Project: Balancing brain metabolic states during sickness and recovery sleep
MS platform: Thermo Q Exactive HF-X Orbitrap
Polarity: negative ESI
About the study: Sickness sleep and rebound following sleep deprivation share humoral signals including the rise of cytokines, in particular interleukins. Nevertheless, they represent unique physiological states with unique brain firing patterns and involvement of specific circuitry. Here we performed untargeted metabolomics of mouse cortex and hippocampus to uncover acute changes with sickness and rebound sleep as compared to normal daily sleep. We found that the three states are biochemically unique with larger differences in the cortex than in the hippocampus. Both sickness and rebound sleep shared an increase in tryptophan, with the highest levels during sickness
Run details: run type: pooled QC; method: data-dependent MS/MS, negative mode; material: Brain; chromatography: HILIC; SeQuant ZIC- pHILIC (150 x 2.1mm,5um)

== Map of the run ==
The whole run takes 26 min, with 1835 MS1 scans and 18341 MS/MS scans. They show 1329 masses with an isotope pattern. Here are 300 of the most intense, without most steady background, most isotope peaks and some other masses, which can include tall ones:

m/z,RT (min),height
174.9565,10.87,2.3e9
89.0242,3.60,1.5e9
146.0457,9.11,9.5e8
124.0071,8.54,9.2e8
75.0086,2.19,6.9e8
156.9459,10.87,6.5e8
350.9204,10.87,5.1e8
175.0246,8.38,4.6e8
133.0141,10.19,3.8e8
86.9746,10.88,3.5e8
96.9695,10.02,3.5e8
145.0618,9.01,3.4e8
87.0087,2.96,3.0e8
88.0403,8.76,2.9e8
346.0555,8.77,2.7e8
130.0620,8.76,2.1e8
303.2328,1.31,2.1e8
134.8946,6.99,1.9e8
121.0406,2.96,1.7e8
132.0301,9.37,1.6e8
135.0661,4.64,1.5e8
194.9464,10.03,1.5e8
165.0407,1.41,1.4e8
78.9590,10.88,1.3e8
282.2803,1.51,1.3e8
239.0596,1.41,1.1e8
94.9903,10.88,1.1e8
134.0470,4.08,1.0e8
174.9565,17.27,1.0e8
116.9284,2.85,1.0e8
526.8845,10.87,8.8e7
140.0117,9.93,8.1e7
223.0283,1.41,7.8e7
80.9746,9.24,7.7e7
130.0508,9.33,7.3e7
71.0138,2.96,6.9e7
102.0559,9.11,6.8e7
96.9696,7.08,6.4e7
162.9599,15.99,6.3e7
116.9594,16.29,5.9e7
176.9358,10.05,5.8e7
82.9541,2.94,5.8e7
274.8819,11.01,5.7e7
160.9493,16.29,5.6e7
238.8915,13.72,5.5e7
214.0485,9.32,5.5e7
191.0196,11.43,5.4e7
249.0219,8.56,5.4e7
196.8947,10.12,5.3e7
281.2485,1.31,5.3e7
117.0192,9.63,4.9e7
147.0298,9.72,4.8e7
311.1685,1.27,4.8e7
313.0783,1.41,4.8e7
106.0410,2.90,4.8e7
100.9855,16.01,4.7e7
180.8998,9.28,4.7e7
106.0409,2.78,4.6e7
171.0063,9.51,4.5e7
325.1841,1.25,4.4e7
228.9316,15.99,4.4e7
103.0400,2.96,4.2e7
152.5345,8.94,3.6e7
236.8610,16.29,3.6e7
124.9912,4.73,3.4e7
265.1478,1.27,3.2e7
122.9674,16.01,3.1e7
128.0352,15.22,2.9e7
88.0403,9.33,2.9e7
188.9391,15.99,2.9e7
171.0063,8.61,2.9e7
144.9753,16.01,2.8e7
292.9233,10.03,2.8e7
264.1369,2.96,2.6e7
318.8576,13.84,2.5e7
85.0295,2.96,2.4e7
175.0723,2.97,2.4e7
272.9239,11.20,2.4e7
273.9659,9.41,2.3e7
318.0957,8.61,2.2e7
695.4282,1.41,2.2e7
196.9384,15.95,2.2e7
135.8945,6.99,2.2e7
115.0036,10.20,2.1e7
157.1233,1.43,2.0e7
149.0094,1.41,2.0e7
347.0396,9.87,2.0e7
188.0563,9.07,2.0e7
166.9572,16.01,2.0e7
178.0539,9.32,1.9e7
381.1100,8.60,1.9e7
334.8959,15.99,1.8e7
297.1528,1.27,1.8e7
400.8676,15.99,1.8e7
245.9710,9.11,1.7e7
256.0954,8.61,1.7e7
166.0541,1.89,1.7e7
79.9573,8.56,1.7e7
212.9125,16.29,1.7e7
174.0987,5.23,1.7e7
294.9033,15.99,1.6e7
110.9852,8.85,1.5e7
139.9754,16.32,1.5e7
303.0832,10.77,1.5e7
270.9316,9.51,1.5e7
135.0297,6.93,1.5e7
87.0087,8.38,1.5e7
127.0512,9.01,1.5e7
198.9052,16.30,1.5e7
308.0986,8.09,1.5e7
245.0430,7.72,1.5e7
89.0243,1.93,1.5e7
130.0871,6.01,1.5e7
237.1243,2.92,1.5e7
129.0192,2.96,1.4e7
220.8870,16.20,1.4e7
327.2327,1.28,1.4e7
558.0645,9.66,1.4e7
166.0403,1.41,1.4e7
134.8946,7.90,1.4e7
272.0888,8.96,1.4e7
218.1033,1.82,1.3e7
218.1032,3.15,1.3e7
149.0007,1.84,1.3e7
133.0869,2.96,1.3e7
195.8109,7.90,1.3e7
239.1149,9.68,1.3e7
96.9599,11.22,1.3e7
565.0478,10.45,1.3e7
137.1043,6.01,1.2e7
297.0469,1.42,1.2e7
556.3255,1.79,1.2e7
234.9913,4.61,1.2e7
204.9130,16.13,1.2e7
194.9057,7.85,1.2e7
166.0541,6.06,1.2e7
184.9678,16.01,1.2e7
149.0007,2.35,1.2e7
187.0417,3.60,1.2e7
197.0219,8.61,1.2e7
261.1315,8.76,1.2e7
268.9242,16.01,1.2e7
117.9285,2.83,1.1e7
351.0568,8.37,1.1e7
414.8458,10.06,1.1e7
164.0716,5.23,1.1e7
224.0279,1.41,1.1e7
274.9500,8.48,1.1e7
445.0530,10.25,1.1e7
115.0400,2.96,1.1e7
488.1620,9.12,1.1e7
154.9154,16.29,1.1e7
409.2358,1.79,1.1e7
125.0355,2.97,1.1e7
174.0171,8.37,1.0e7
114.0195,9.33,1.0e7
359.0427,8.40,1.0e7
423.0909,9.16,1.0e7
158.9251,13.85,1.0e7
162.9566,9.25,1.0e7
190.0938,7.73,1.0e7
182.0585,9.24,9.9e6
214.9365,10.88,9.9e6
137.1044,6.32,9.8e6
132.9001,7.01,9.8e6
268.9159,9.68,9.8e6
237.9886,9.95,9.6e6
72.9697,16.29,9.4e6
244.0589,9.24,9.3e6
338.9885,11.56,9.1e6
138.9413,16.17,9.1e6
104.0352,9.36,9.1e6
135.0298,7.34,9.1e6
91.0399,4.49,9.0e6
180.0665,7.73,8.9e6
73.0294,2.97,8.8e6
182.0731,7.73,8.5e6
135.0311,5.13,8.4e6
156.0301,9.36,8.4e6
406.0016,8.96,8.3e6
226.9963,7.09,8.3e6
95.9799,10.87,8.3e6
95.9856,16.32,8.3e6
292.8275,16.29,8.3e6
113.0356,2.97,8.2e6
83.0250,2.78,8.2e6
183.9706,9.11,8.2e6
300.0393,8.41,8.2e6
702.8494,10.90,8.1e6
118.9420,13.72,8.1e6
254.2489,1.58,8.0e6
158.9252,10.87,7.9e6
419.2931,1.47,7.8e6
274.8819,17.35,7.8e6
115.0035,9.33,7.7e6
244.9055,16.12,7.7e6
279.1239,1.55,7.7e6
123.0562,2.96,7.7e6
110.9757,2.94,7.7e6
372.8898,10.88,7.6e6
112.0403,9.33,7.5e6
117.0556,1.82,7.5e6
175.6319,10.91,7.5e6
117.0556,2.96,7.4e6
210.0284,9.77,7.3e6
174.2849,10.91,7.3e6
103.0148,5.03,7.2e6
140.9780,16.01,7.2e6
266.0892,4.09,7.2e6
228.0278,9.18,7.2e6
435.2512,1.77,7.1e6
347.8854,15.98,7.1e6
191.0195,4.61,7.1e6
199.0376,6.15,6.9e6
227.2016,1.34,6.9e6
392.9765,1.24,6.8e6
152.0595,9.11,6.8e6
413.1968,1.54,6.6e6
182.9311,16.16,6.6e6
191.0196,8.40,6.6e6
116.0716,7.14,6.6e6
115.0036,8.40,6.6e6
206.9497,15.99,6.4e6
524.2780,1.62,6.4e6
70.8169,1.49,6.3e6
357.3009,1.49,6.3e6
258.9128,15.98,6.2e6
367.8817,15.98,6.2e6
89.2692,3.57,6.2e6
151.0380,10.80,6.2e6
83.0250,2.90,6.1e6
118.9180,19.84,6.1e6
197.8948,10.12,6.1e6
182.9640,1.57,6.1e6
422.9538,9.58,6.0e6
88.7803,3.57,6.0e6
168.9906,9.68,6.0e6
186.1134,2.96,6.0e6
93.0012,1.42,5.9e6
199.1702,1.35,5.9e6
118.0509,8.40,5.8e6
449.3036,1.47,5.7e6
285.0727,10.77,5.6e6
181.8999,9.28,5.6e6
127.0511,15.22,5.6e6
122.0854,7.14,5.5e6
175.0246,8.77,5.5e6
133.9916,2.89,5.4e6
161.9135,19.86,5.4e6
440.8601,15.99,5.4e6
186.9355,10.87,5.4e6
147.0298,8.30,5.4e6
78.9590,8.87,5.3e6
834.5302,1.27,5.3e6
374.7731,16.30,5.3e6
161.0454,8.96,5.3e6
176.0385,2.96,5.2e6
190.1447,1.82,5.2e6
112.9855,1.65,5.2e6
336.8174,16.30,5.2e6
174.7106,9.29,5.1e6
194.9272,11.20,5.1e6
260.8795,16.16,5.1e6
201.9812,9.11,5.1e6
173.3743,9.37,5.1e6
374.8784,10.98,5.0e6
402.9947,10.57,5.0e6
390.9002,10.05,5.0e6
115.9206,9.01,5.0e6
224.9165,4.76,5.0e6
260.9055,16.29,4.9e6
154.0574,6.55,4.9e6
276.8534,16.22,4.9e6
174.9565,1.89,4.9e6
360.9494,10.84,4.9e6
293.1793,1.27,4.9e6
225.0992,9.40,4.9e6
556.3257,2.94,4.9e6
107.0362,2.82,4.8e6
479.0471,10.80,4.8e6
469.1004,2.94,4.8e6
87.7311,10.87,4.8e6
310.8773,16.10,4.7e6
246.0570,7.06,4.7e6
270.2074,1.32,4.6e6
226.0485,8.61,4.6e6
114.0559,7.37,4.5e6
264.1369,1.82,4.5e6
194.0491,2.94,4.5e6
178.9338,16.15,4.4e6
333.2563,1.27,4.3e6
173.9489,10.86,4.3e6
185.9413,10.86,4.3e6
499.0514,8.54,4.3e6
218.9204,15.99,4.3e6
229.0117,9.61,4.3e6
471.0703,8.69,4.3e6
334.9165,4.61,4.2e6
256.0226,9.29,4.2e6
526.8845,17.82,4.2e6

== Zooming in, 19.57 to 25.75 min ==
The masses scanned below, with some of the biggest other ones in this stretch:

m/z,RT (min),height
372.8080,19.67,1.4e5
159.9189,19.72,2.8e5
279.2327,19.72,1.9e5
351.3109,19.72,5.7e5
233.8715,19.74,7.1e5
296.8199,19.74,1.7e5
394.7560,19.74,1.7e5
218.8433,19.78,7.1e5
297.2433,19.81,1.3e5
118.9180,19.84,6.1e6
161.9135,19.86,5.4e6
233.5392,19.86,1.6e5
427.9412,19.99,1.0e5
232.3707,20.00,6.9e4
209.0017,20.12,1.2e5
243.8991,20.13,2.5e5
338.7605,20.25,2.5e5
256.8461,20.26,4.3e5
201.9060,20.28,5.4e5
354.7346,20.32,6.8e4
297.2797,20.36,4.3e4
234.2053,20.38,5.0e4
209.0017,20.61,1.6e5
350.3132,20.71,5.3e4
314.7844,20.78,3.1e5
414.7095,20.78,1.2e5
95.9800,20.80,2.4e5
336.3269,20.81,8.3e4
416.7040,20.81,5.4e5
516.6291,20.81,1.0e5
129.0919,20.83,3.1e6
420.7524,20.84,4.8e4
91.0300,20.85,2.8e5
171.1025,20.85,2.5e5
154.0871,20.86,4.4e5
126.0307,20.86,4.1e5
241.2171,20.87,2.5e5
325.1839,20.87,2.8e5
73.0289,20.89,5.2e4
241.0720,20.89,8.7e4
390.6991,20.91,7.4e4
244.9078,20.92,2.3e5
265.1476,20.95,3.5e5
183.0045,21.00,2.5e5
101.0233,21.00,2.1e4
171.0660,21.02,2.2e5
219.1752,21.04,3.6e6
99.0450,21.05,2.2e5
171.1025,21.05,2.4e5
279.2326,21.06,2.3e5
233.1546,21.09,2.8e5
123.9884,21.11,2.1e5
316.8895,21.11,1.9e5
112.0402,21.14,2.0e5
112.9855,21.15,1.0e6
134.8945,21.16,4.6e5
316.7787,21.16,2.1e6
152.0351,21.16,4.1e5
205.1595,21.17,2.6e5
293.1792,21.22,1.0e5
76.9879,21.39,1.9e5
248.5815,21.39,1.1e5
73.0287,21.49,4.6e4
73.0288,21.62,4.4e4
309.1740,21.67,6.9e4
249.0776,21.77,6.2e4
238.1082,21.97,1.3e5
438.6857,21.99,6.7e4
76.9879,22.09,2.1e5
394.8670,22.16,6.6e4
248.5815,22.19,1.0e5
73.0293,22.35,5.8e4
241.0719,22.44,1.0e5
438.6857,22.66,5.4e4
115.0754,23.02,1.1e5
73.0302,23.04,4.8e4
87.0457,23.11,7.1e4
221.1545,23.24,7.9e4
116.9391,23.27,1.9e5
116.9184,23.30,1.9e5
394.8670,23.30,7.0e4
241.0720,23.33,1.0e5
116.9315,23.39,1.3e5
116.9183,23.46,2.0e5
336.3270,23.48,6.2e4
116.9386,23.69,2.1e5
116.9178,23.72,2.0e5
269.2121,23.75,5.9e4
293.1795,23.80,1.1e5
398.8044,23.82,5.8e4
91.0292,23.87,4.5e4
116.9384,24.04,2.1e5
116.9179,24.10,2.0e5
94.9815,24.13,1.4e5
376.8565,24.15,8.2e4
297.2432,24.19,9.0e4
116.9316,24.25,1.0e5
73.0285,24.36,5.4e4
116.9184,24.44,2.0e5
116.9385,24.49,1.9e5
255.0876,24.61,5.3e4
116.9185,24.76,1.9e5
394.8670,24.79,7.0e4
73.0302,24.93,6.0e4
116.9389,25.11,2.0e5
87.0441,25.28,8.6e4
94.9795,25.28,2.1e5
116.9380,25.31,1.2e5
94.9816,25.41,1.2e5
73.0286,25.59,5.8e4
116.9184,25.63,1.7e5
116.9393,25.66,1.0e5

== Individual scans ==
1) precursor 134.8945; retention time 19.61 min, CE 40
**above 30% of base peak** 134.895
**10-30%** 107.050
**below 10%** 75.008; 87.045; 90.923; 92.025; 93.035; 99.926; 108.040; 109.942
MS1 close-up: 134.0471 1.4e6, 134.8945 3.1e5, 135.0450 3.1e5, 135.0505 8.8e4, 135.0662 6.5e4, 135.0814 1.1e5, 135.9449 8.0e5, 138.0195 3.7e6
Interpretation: No formula scored well. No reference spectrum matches. The spectrum may be mixed.

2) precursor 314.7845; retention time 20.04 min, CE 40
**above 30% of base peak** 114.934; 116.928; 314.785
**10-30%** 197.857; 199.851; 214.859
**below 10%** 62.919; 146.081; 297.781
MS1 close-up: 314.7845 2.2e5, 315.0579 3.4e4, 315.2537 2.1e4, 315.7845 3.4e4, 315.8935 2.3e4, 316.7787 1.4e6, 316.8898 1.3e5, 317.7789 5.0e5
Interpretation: Likely inorganic or metal-containing ion.

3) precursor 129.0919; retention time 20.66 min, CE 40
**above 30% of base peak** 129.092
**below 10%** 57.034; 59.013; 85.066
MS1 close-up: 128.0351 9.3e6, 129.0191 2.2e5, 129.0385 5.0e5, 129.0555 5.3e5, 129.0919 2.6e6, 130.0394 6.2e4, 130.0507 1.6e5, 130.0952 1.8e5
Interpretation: C7H13O2-; most likely C7H14O2 as [M-H]-. No structure assigned.
Annotated peaks:
  m/z 129.092 C7H13O2- (precursor)
  m/z 85.066 C5H9O- loss of C2H4O
  m/z 59.013 C2H3O2- loss of C5H10
  m/z 57.034 C3H5O- loss of C4H8O
Structure candidates for C7H14O2 [M-H]-, most likely first:
  Isoamyl acetate, CC(=O)OCCC(C)C: 15%
  2-methylbutyl acetate, CCC(C)COC(C)=O: 5%
  Duplicate orcinol, CC1CC(O)CC(O)C1: 4%
  not listed: 76%

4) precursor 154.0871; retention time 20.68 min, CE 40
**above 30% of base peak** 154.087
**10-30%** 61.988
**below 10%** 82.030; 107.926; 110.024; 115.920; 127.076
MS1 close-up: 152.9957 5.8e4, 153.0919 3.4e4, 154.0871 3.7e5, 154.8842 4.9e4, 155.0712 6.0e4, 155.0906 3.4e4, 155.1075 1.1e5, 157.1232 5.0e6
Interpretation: Ion formula C8H12NO2-; adduct and structure open.

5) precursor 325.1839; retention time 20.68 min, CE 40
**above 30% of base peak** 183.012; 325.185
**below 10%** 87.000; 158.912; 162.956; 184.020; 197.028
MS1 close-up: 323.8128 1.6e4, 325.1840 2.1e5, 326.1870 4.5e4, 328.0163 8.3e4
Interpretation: Tentatively 4-dodecan-6-ylbenzenesulfonic acid, CCCCCCC(CCCCC)c1ccc(S(=O)(=O)O)cc1 or a related isomer (C18H30O3S, [M-H]-). Class: Benzene and substituted derivatives.
Annotated peaks:
  m/z 325.185 C18H29O3S- (precursor)
  m/z 197.028 C9H9O3S-
  m/z 183.012 C8H7O3S-

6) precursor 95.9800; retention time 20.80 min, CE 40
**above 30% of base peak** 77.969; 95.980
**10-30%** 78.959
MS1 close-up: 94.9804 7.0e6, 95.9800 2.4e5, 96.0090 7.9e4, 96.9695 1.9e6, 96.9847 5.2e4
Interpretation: Likely inorganic or metal-containing ion.

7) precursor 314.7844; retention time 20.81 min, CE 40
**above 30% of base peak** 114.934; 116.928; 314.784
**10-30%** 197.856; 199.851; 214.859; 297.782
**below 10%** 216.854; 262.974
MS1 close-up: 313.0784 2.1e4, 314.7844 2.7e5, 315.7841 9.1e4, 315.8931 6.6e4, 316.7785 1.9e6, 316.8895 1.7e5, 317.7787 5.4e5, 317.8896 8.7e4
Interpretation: Likely inorganic or metal-containing ion.

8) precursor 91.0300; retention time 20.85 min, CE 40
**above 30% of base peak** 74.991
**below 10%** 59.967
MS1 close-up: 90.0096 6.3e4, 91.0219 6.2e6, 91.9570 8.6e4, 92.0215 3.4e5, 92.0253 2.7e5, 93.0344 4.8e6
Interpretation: Ion formula probably C5H3N2-. Another ion of the same compound would help confirm this. Some main peaks are unassigned, so the spectrum may be mixed. The spectrum may be mixed.

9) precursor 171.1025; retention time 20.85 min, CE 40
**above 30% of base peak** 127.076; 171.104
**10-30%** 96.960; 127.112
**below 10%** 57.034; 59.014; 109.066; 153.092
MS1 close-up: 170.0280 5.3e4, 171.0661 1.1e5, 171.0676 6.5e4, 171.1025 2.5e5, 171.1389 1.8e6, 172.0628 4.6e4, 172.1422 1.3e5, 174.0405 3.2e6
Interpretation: Ion formula C9H15O3-; adduct and structure open. A better scan would help confirm this. The spectrum may be mixed.
Annotated peaks:
  m/z 171.104 C9H15O3- (precursor)
  m/z 153.092 C9H13O2- loss of H2O
  m/z 127.112 C8H15O- loss of CO2
  m/z 127.076 C7H11O2- loss of C2H4O
  m/z 109.066 C7H9O- loss of C2H6O2
  m/z 59.014 C2H3O2-
  m/z 57.034 C3H5O-

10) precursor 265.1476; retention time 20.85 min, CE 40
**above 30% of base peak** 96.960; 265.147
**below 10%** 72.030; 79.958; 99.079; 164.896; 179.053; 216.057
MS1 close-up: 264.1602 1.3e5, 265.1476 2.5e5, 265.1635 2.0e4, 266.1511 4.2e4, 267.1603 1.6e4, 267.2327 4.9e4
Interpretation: C12H25O4S-; most likely C12H26O4S as [M-H]-. No structure assigned. Class: Organic sulfuric acids and derivatives.
Annotated peaks:
  m/z 265.147 C12H25O4S- (precursor)
  m/z 96.960 HO4S-

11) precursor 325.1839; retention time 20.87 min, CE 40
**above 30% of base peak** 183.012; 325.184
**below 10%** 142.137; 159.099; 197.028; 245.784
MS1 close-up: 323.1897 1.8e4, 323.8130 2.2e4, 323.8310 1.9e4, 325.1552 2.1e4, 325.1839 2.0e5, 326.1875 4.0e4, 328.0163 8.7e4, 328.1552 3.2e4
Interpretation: Tentatively Dodecylbenzenesulfonic acid, CCCCCCCCCCCCc1ccc(S(=O)(=O)O)cc1 or a related isomer (C18H30O3S, [M-H]-). Class: Benzene and substituted derivatives.
Annotated peaks:
  m/z 325.184 C18H29O3S- (precursor)
  m/z 197.028 C9H9O3S-
  m/z 183.012 C8H7O3S-

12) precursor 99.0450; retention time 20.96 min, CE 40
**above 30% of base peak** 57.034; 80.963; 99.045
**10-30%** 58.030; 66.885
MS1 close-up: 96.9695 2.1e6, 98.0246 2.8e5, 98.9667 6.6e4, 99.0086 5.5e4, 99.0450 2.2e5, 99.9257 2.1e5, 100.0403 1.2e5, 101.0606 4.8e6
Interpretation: C5H7O2-; most likely C5H8O2 as [M-H]-. No structure assigned. The spectrum may be mixed.
Annotated peaks:
  m/z 99.045 C5H7O2- (precursor)
  m/z 57.034 C3H5O- loss of C2H2O

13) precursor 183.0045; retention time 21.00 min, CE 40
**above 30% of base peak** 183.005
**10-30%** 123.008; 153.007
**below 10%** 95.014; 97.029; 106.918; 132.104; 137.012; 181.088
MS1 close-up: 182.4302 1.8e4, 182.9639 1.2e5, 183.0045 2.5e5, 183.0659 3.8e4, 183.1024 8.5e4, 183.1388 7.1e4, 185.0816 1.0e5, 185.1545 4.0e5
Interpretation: Ion formula C6H3N2O5-; adduct and structure open. The spectrum may be mixed.

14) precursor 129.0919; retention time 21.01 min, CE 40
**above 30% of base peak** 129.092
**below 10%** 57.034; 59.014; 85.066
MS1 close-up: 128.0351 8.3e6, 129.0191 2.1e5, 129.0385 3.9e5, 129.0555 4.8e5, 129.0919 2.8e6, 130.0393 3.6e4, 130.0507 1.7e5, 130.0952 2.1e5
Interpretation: C7H13O2-; most likely C7H14O2 as [M-H]-. No structure assigned.
Annotated peaks:
  m/z 129.092 C7H13O2- (precursor)
  m/z 85.066 C5H9O- loss of C2H4O
  m/z 59.014 C2H3O2- loss of C5H10
  m/z 57.034 C3H5O- loss of C4H8O
Structure candidates for C7H14O2 [M-H]-, most likely first:
  Isoamyl acetate, CC(=O)OCCC(C)C: 15%
  2-methylbutyl acetate, CCC(C)COC(C)=O: 5%
  Duplicate orcinol, CC1CC(O)CC(O)C1: 4%
  not listed: 76%

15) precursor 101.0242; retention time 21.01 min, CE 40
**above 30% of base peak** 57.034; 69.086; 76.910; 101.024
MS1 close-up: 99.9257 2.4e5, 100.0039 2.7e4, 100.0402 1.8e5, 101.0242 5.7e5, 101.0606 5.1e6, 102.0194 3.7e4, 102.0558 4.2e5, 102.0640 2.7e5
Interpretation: Ion formula C4H5O3-; adduct and structure open. The spectrum may be mixed.

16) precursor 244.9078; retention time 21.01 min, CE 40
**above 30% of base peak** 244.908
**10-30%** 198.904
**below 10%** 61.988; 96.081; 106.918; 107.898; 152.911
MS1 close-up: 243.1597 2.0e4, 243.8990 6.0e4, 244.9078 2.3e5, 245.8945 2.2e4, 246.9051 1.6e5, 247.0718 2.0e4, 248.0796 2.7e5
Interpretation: Likely inorganic or metal-containing ion.

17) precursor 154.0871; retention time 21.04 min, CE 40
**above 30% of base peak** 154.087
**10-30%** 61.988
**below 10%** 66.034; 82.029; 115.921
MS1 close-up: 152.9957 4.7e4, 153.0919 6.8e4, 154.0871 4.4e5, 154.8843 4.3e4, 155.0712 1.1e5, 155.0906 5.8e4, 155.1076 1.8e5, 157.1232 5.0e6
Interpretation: Ion formula C8H12NO2-; adduct and structure open.

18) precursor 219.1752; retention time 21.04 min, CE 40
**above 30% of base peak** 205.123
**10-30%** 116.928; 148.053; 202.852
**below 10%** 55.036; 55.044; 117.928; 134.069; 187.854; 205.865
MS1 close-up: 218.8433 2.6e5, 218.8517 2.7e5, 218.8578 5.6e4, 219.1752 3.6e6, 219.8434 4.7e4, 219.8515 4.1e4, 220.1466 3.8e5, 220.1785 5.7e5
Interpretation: Ion formula probably C15H23O-. Some main peaks are unassigned, so the spectrum may be mixed.

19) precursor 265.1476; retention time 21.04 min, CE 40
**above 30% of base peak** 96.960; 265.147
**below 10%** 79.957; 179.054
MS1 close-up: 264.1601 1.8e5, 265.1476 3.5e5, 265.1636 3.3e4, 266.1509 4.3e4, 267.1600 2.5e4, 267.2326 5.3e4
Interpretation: C12H25O4S-; most likely C12H26O4S as [M-H]-. No structure assigned. Class: Organic sulfuric acids and derivatives.
Annotated peaks:
  m/z 265.147 C12H25O4S- (precursor)
  m/z 96.960 HO4S-

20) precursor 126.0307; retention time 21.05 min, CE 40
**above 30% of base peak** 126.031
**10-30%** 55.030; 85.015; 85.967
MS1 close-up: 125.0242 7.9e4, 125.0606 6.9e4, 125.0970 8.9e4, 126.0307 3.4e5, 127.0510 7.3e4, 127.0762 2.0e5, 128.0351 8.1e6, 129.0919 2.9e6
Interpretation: C4H4N3O2-; most likely C4H5N3O2 as [M-H]-. No structure assigned.

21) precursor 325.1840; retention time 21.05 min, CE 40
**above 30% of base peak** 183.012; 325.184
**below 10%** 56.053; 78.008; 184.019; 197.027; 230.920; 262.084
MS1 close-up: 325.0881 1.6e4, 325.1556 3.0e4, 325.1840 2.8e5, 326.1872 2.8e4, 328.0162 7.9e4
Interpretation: Tentatively 4-dodecan-6-ylbenzenesulfonic acid, CCCCCCC(CCCCC)c1ccc(S(=O)(=O)O)cc1 or a related isomer (C18H30O3S, [M-H]-). Class: Benzene and substituted derivatives.
Annotated peaks:
  m/z 325.184 C18H29O3S- (precursor)
  m/z 197.027 C9H9O3S-
  m/z 183.012 C8H7O3S-

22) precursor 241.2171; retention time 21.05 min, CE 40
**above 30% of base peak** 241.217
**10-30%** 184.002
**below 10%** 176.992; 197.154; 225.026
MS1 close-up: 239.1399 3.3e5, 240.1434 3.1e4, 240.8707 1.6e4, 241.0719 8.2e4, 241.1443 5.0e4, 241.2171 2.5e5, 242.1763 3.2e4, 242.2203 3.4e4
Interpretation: Ion formula probably C15H29O2-.

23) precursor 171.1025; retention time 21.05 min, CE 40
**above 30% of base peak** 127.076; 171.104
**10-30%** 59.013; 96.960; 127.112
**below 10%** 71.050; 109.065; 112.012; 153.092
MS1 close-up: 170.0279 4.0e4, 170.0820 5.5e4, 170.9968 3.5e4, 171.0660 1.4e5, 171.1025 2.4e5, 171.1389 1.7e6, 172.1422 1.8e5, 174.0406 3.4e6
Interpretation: Ion formula probably C9H15O3-. The spectrum may be mixed.
Annotated peaks:
  m/z 171.104 C9H15O3- (precursor)
  m/z 153.092 C9H13O2- loss of H2O
  m/z 127.112 C8H15O- loss of CO2
  m/z 127.076 C7H11O2- loss of C2H4O
  m/z 109.065 C7H9O- loss of C2H6O2
  m/z 71.050 C4H7O-
  m/z 59.013 C2H3O2-

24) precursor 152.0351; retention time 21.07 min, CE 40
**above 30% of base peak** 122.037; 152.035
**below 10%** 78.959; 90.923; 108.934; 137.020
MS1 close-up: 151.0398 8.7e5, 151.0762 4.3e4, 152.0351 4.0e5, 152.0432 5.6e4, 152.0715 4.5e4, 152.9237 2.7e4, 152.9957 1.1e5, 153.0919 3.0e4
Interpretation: Ion formula C7H6NO3-; adduct and structure open. A better scan would help confirm this.

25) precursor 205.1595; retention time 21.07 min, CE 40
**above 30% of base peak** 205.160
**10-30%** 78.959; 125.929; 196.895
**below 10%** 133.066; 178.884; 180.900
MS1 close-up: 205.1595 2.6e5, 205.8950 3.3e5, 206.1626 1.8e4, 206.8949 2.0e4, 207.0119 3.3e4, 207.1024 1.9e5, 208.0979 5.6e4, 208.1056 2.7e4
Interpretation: Ion formula probably C14H21O-. The call may need more than this one scan.

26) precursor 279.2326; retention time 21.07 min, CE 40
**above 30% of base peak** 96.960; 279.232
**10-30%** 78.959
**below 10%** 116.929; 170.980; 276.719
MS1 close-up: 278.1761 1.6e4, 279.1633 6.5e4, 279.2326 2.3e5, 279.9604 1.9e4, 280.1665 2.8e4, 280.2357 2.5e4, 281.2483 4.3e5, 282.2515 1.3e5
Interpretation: Ion formula probably C18H31O2-.

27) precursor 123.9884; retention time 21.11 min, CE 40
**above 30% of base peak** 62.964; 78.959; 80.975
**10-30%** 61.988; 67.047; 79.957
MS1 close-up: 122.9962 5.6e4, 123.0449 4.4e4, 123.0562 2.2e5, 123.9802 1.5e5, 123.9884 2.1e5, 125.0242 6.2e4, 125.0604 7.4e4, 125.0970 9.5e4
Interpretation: Likely inorganic or metal-containing ion. The spectrum may be mixed.

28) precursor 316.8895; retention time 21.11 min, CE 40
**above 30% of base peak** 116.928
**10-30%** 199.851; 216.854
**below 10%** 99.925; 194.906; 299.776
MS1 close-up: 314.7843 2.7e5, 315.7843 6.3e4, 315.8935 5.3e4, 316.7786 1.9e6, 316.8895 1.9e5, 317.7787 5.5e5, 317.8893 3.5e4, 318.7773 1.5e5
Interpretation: Likely inorganic or metal-containing ion. The spectrum may be mixed.

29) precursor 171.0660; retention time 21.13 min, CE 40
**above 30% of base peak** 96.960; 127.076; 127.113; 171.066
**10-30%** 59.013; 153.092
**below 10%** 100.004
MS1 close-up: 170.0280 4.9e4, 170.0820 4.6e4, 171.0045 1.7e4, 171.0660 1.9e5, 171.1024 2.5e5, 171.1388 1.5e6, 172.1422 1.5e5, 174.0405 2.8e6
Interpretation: Ion formula C8H11O4-; adduct and structure open.
Annotated peaks:
  m/z 171.066 C8H11O4- (precursor)
  m/z 127.076 C7H11O2- loss of CO2
  m/z 59.013 C2H3O2-

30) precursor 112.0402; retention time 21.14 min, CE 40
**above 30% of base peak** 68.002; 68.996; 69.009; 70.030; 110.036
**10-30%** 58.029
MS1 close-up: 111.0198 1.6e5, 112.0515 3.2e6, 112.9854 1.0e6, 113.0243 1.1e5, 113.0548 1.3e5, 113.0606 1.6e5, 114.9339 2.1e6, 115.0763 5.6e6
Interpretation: C5H6NO2-; most likely C5H7NO2 as [M-H]-. No structure assigned. The spectrum may be mixed.

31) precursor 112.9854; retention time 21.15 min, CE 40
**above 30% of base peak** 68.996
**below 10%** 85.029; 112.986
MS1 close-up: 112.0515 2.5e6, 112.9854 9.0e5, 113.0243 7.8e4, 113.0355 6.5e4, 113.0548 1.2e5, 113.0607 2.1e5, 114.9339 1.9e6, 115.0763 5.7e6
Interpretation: [M-H]- of C2HF3O2; best candidate, uncertain: Trifluoroacetic acid, O=C(O)C(F)(F)F. Class: Carboxylic acids and derivatives.
Annotated peaks:
  m/z 112.986 C2F3O2- (precursor)
  m/z 68.996 CF3- loss of CO2
Structure candidates for C2HF3O2 [M-H]-, most likely first:
  Trifluoroacetic acid, O=C(O)C(F)(F)F: 58%
  2,2-difluoro-2-hydroxyacetyl fluoride, O=C(F)C(O)(F)F: 10%
  3,3,4-trifluorodioxetane, FC1OOC1(F)F: 4%
  not listed: 28%

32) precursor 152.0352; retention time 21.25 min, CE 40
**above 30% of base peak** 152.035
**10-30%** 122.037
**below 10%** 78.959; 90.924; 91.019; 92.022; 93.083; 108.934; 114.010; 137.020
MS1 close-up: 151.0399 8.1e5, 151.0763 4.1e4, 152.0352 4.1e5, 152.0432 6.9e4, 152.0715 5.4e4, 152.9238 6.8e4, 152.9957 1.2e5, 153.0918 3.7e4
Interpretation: Ion formula C7H6NO3-; adduct and structure open. A better scan would help confirm this.

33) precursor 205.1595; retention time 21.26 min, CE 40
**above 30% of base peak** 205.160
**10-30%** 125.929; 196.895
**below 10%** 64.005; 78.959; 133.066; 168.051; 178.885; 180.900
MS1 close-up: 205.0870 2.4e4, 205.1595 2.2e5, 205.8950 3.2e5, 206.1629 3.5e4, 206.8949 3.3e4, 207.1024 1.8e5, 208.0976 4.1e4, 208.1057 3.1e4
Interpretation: Ion formula probably C14H21O-. The call may need more than this one scan.

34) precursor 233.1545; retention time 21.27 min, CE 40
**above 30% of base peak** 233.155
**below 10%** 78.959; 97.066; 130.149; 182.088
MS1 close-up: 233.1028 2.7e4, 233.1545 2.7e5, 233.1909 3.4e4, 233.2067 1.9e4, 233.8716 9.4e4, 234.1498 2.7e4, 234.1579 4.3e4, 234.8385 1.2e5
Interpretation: Ion formula C15H21O2-; adduct and structure open.

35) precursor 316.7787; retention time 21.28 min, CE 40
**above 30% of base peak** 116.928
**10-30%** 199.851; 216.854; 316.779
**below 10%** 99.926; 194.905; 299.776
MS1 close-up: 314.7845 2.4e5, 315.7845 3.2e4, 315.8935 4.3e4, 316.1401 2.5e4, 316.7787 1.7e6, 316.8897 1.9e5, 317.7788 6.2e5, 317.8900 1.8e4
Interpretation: Likely inorganic or metal-containing ion.

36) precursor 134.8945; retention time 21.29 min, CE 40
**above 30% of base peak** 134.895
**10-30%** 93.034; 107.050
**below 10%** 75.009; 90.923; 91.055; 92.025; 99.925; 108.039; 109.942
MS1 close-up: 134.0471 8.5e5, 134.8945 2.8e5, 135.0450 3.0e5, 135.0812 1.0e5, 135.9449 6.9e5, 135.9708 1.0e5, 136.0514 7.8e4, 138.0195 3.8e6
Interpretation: No formula scored well. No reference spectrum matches. The spectrum may be mixed.

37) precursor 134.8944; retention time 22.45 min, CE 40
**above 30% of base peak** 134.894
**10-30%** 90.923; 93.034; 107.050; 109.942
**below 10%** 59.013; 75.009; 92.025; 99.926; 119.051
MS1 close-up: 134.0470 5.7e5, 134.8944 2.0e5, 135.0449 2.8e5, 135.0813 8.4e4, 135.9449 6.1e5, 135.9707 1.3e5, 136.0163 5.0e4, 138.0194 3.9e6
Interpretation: No formula scored well. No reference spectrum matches. The spectrum may be mixed.

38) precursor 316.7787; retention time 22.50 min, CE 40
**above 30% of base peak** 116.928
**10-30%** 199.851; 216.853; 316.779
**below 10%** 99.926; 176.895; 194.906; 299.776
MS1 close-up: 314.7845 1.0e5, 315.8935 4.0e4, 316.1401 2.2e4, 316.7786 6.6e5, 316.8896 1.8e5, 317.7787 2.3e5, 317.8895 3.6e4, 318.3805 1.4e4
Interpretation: Likely inorganic or metal-containing ion.

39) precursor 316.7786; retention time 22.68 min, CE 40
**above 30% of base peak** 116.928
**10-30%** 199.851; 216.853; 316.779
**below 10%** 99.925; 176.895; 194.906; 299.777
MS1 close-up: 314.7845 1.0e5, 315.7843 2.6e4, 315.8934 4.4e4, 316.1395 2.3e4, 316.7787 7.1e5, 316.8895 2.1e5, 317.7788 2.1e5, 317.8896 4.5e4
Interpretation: Likely inorganic or metal-containing ion.

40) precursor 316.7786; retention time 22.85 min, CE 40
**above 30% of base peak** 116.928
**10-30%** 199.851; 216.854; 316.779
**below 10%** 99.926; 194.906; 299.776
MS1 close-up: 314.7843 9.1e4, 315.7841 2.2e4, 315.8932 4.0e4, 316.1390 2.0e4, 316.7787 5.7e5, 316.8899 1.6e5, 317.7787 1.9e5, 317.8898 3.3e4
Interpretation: Likely inorganic or metal-containing ion.

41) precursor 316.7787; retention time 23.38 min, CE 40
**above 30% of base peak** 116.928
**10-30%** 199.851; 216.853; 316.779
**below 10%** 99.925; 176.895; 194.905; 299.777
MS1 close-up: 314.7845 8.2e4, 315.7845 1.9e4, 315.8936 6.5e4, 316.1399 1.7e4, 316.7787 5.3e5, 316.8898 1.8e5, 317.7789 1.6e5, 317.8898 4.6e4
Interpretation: Likely inorganic or metal-containing ion.

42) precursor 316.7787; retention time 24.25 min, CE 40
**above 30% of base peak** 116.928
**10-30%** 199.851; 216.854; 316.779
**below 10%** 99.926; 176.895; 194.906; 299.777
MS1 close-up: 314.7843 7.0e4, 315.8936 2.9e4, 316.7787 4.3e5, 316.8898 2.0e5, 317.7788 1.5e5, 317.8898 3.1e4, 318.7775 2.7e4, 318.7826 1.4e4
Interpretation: Likely inorganic or metal-containing ion.

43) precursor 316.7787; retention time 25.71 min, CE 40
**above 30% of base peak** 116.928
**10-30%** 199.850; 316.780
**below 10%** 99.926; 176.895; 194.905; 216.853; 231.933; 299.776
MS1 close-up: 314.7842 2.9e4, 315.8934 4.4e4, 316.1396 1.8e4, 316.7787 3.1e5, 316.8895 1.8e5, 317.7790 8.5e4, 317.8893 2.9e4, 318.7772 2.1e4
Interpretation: Likely inorganic or metal-containing ion.

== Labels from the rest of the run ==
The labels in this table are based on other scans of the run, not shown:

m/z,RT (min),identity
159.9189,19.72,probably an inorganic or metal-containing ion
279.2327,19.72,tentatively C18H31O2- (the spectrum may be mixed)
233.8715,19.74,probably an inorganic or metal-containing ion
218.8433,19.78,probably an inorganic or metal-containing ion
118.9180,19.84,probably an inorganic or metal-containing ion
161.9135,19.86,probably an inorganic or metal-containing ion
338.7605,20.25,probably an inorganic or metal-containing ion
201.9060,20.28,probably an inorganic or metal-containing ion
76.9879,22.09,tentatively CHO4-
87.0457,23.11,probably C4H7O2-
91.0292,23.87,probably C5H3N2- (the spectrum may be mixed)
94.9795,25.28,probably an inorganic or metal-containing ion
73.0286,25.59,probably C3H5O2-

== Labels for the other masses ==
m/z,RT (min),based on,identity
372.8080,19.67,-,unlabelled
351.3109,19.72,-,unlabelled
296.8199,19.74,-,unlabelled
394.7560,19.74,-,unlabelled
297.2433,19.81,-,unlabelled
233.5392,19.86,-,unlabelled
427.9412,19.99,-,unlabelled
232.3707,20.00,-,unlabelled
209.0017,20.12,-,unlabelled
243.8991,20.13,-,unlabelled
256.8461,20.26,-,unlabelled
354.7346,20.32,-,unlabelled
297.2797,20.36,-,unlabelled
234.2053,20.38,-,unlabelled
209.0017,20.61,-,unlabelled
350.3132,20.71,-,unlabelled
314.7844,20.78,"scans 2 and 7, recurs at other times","probably an inorganic or metal-containing ion (perhaps background, or a peak's tail)"
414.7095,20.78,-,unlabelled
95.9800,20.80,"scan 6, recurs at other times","probably an inorganic or metal-containing ion (perhaps background, or a peak's tail)"
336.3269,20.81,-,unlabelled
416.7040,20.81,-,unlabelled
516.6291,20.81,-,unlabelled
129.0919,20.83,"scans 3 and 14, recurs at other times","probably C7H14O2 [M-H]- (perhaps background, or a peak's tail)"
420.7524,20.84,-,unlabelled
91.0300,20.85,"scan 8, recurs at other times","tentatively C5H3N2- (the spectrum may be mixed) (perhaps background, or a peak's tail)"
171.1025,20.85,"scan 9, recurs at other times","probably C9H15O3- (the spectrum may be mixed) (perhaps background, or a peak's tail)"
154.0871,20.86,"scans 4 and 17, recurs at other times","probably C8H12NO2- (perhaps background, or a peak's tail)"
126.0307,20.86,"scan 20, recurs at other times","probably C4H5N3O2 [M-H]- (perhaps background, or a peak's tail)"
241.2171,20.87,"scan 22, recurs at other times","tentatively C15H29O2- (perhaps background, or a peak's tail)"
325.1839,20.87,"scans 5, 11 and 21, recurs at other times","tentatively 4-dodecan-6-ylbenzenesulfonic acid or an isomer, C18H30O3S [M-H]-, usually a lab contaminant (perhaps background, or a peak's tail)"
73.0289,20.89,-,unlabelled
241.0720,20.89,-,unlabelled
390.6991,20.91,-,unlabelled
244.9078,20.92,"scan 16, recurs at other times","probably an inorganic or metal-containing ion (perhaps background, or a peak's tail)"
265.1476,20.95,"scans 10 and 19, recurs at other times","probably C12H26O4S [M-H]- (perhaps background, or a peak's tail)"
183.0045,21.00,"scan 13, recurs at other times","probably C6H3N2O5- (the spectrum may be mixed) (perhaps background, or a peak's tail)"
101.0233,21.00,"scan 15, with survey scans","probably an isotope peak of 99.0280, and not the ion that its scan alone suggests"
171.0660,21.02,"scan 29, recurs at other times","C8H11O4- (perhaps background, or a peak's tail)"
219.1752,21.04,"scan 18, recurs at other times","tentatively C15H23O- (the spectrum may be mixed) (perhaps background, or a peak's tail)"
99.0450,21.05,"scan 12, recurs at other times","probably C5H8O2 [M-H]- (the spectrum may be mixed) (perhaps background, or a peak's tail)"
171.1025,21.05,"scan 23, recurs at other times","tentatively C9H15O3- (the spectrum may be mixed) (perhaps background, or a peak's tail)"
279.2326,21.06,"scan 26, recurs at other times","tentatively C18H31O2- (perhaps background, or a peak's tail)"
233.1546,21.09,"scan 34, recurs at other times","probably C15H21O2- (perhaps background, or a peak's tail)"
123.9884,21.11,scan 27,probably an inorganic or metal-containing ion
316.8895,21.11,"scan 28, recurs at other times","probably an inorganic or metal-containing ion (perhaps background, or a peak's tail)"
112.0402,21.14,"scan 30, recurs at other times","probably C5H7NO2 [M-H]- (the spectrum may be mixed) (perhaps background, or a peak's tail)"
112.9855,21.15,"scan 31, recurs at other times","tentatively Trifluoroacetic acid, C2HF3O2 [M-H]-, usually a lab contaminant (perhaps background, or a peak's tail)"
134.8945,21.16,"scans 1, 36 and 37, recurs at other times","unlabelled (perhaps background, or a peak's tail)"
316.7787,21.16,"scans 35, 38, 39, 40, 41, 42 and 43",probably an inorganic or metal-containing ion
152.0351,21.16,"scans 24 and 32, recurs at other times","probably C7H6NO3- (perhaps background, or a peak's tail)"
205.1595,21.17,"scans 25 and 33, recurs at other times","tentatively C14H21O- (perhaps background, or a peak's tail)"
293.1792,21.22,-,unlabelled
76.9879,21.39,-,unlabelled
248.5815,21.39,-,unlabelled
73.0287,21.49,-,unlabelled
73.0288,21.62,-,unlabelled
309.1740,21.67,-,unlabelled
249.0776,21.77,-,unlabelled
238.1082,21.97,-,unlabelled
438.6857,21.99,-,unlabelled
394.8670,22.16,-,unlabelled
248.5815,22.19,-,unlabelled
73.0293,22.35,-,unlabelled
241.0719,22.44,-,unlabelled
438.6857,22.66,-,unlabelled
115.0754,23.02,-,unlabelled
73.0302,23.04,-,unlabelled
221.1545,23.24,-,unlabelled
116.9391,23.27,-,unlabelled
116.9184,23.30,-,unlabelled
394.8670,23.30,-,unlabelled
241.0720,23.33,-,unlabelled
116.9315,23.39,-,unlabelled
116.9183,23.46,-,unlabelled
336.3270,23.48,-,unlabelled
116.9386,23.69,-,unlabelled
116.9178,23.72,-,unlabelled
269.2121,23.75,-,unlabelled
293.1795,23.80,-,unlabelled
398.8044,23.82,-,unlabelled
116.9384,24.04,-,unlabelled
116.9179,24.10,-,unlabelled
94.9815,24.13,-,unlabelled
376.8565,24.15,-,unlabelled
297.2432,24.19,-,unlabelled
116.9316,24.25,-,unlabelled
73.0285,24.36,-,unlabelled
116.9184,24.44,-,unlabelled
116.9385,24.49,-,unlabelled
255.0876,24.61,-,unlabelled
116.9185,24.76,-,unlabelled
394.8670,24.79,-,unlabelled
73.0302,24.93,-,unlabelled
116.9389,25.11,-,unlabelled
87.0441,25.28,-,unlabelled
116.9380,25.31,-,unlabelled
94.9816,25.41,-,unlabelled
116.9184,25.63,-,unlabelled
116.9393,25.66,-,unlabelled